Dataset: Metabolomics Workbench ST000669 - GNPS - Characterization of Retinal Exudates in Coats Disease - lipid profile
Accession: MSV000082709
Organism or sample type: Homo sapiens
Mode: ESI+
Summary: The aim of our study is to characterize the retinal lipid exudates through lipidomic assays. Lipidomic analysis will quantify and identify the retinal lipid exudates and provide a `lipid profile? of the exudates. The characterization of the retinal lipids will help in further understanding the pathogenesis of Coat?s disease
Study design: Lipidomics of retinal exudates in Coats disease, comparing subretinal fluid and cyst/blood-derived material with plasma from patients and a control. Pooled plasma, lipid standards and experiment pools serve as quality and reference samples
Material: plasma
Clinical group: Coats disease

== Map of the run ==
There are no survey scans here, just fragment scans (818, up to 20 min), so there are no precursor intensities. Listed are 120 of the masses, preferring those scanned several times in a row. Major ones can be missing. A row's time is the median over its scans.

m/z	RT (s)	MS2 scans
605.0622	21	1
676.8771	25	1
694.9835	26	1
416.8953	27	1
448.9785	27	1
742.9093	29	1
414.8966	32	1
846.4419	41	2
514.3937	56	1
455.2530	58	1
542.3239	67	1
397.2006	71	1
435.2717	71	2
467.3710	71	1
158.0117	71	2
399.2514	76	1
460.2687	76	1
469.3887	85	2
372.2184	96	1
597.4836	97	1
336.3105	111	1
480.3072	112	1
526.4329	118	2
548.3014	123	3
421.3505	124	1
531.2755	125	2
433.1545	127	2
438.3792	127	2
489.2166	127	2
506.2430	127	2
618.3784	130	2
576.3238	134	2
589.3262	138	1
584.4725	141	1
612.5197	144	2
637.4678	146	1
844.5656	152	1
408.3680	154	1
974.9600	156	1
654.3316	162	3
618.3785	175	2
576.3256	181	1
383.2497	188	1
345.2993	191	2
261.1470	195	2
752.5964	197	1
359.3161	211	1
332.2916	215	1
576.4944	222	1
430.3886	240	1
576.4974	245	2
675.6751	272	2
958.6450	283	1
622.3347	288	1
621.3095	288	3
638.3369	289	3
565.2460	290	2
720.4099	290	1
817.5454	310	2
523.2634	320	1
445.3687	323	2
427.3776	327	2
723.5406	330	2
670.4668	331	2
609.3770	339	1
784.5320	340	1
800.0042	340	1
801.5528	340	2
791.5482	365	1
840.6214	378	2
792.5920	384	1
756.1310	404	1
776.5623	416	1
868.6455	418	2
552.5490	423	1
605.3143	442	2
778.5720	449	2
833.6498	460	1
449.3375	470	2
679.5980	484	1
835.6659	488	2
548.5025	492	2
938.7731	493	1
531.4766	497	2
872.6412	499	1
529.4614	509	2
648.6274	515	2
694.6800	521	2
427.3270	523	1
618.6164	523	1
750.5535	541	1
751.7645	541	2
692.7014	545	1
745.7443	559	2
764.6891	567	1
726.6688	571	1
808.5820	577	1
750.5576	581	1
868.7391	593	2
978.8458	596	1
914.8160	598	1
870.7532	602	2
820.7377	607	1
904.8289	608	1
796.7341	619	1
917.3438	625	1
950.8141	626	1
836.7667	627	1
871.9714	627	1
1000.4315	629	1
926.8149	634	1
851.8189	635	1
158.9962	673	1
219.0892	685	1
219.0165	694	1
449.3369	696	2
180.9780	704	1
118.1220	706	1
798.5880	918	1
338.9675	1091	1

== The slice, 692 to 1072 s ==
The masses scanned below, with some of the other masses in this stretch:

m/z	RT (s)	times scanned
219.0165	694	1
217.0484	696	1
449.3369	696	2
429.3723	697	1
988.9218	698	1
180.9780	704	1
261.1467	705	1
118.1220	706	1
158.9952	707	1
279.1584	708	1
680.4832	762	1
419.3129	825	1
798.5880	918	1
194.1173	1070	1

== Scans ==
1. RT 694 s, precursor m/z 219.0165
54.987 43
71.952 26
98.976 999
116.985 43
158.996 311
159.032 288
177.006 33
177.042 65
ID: Probably not a sample metabolite as such: calcium adduct ion, CaC4H9N3O5+. (p = 0.62)

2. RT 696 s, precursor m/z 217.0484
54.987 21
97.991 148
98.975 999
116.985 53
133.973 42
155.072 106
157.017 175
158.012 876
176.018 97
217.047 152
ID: Tentative formulas, best first: C7H10ClN4O2+ 0.37.

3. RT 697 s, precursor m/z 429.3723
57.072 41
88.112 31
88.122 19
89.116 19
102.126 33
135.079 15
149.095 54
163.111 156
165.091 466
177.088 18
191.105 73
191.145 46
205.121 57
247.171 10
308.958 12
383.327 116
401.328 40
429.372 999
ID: Ion formula C29H49O2+; adduct and structure open. This scan alone may not settle the call. (p = 0.97).
Peak assignments: 429.372 C29H49O2+ precursor | 205.121 C13H17O2+ | 165.091 C10H13O2+ | 163.111 C11H15O+ | 149.095 C10H13O+

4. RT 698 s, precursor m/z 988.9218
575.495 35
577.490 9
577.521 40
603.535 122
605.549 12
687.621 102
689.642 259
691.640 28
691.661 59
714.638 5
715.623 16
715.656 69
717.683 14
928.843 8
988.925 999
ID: Ion formula C63H122NO6+; adduct and structure open. (p = 1.00). Class: Glycerolipids.
Peak assignments: 988.925 C63H122NO6+ precursor | 715.656 C47H87O4+ | 691.661 C45H87O4+ | 689.642 C45H85O4+ | 605.549 C39H73O4+ | 603.535 C39H71O4+ | 577.521 C37H69O4+

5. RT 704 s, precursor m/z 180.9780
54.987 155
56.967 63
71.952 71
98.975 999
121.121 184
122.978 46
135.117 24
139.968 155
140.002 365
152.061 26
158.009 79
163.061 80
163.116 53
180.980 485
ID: Likely inorganic or metal-containing ion. (p = 0.80)

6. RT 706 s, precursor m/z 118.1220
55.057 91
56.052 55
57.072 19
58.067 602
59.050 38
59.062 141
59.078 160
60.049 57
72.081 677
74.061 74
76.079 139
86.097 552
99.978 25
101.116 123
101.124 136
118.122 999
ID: Ion formula probably C6H16NO+. This scan alone may not settle the call.

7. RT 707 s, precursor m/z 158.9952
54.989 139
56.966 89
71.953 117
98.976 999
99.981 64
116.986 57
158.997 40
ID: Likely inorganic or metal-containing ion. (p = 0.80)

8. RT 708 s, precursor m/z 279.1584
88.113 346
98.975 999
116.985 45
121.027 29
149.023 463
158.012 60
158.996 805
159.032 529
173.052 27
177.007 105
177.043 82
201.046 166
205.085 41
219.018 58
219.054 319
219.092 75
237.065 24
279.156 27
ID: Probably not a sample metabolite as such: calcium adduct ion, CaC10H27N2O4+. (p = 0.73)

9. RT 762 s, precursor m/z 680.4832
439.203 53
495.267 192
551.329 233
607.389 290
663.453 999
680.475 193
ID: Likely Tris(2,4-di-tert-butylphenyl)phosphate, CC(C)(C)c1ccc(OP(=O)(Oc2ccc(C(C)(C)C)cc2C(C)(C)C)Oc2ccc(C(C)(C)C)cc2C(C)(C)C)c(C(C)(C)C)c1 (C42H63O4P, [M+NH4]+). (p = 0.73). Class: Organic phosphoric acids and derivatives.
Peak assignments: 680.475 C42H67NO4P+ precursor | 663.453 C42H64O4P+ (NH3 lost) | 607.389 C38H56O4P+ (C4H11N lost) | 551.329 C34H48O4P+ (C8H19N lost) | 495.267 C30H40O4P+ (C12H27N lost) | 439.203 C26H32O4P+
Ranked candidates for C42H63O4P [M+NH4]+: Tris(2,4-di-tert-butylphenyl)phosphate, CC(C)(C)c1ccc(OP(=O)(Oc2ccc(C(C)(C)C)cc2C(C)(C)C)Oc2ccc(C(C)(C)C)cc2C(C)(C)C)c(C(C)(C)C)c1, p=73% | not listed, p=27%

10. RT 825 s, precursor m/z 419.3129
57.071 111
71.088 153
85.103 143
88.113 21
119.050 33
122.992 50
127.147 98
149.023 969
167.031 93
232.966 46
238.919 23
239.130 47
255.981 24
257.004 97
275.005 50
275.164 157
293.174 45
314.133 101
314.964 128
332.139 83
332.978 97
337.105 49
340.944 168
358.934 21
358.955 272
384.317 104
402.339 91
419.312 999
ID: Fragments with one fitting formula: 127.147 C9H19+. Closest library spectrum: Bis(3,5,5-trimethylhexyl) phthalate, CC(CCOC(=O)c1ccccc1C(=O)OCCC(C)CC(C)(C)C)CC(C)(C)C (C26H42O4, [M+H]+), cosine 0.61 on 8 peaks; too weak to name it.

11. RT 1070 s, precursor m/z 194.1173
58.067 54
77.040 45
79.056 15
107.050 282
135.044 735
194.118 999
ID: Tentatively (4-carboxyphenyl)methyl-trimethylazanium, C[N+](C)(C)Cc1ccc(C(=O)O)cc1 (C11H16NO2, [M]+). (p = 0.56).
Peak assignments: 194.118 C11H16NO2+ precursor | 135.044 C8H7O2+ (C3H9N lost) | 107.050 C7H7O+ (C4H9NO lost) | 77.040 C6H5+ (C5H11NO2 lost)
Ranked candidates for C11H16NO2 [M]+: (4-carboxyphenyl)methyl-trimethylazanium, C[N+](C)(C)Cc1ccc(C(=O)O)cc1, p=56% | (3-carboxyphenyl)methyl-trimethylazanium, C[N+](C)(C)Cc1cccc(C(=O)O)c1, p=6% | not listed, p=38%

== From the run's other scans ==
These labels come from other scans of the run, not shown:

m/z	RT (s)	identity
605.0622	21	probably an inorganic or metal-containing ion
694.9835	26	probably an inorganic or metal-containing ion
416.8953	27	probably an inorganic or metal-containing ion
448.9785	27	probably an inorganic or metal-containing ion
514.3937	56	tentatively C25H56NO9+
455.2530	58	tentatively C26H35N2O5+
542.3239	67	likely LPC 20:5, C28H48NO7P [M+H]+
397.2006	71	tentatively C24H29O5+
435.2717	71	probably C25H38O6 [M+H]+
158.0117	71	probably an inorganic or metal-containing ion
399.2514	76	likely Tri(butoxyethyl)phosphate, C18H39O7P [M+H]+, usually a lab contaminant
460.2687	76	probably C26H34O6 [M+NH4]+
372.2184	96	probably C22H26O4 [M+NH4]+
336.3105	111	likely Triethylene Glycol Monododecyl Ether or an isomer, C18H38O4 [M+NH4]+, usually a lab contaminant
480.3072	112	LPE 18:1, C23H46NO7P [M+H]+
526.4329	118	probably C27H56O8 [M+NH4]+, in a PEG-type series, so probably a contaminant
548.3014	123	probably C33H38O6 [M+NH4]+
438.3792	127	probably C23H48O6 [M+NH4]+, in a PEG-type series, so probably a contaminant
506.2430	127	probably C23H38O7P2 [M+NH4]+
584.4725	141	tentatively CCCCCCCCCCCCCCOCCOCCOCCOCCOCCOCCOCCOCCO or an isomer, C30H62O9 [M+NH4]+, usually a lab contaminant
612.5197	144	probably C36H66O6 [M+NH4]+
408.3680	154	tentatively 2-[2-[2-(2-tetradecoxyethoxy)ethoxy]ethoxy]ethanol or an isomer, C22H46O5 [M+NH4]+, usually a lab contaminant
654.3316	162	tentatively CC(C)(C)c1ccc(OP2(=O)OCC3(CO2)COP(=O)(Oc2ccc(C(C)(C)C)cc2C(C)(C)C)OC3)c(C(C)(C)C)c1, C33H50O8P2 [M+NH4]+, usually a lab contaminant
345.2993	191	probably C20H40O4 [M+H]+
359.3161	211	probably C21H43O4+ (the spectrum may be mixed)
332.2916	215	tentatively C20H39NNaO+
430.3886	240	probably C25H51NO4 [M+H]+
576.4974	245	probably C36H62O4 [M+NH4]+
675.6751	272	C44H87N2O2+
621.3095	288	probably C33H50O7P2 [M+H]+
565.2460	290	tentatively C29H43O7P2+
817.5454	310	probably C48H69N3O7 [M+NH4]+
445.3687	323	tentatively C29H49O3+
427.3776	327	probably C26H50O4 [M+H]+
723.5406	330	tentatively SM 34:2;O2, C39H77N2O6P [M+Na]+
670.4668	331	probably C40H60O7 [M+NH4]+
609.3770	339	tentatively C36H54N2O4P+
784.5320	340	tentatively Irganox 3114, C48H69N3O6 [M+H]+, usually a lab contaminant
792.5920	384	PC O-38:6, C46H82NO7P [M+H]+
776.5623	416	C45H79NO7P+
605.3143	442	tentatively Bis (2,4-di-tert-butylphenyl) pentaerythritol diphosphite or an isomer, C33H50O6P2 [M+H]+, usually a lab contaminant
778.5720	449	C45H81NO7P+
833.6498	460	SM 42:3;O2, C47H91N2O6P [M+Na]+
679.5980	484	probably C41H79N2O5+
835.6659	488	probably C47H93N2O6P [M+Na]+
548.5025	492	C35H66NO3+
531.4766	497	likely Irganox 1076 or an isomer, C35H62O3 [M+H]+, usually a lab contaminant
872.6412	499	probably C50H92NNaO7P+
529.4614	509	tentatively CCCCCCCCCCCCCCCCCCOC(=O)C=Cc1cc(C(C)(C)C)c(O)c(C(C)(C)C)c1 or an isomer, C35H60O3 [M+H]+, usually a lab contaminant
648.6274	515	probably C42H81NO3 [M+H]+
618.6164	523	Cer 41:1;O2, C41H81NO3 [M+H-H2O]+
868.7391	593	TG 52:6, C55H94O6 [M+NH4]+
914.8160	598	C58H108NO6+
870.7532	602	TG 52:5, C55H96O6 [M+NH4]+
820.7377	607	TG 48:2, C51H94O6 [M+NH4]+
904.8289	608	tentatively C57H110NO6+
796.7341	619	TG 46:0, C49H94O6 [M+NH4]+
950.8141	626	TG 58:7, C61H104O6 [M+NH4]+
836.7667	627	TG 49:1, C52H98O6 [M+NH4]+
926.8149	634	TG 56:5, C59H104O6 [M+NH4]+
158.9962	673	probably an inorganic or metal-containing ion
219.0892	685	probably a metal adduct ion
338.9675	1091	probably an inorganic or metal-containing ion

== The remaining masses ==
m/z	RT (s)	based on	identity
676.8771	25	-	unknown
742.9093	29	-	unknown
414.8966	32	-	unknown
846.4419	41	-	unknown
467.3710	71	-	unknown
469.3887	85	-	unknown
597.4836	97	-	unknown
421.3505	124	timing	probably [M+H]+ of the molecule that gives 438.3792 (C23H48O6), in a PEG-type series, so probably a contaminant
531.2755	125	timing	probably [M+H]+ of the molecule that gives 548.3014 (C33H38O6)
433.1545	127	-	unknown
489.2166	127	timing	probably [M+H]+ of the molecule that gives 506.2430 (C23H38O7P2)
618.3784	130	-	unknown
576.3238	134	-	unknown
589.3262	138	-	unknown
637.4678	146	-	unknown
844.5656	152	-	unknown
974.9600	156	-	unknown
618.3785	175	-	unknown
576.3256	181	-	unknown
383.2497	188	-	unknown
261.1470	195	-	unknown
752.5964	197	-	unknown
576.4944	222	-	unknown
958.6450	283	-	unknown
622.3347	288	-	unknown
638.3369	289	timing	probably [M+NH4]+ of the molecule that gives 621.3095 (C33H50O7P2)
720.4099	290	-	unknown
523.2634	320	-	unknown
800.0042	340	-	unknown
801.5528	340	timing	probably [M+NH4]+ of the molecule that gives 784.5320 (tentatively Irganox 3114), usually a lab contaminant
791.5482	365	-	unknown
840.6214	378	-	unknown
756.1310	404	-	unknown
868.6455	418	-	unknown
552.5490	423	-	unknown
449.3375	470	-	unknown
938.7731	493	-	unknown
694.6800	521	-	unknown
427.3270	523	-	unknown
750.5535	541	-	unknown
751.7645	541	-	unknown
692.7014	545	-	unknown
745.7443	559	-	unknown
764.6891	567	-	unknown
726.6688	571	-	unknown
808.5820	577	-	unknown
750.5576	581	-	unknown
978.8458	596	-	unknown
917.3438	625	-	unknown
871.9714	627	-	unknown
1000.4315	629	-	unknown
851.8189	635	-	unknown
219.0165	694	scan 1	probably a calcium adduct ion
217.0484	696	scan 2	unknown
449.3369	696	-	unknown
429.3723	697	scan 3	probably C29H49O2+
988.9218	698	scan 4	C63H122NO6+
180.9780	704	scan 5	probably an inorganic or metal-containing ion
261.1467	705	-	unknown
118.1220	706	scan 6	tentatively C6H16NO+
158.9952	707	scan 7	probably an inorganic or metal-containing ion
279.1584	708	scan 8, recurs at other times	probably a calcium adduct ion (perhaps background, or a peak's tail)
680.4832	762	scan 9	likely Tris(2,4-di-tert-butylphenyl)phosphate, C42H63O4P [M+NH4]+, usually a lab contaminant
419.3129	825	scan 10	unknown
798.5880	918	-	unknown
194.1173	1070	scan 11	tentatively (4-carboxyphenyl)methyl-trimethylazanium, C11H16NO2 [M]+, usually a lab contaminant

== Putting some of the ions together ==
- At 123 s, 2 masses probably come from one molecule, C33H38O6: 548.3014 [M+NH4]+ and 531.2755 [M+H]+.
- At 127 s, 2 masses probably come from one molecule, C23H48O6, in a PEG-type series, so probably a contaminant: 438.3792 [M+NH4]+ and 421.3505 [M+H]+.
- At 127 s, 2 masses probably come from one molecule, C23H38O7P2: 506.2430 [M+NH4]+ and 489.2166 [M+H]+.
- At 288 s, 2 masses probably come from one molecule, C33H50O7P2: 621.3095 [M+H]+ and 638.3369 [M+NH4]+.
- At 340 s, 2 masses probably come from one molecule, tentatively Irganox 3114 (C48H69N3O6), usually a lab contaminant: 784.5320 [M+H]+ and 801.5528 [M+NH4]+.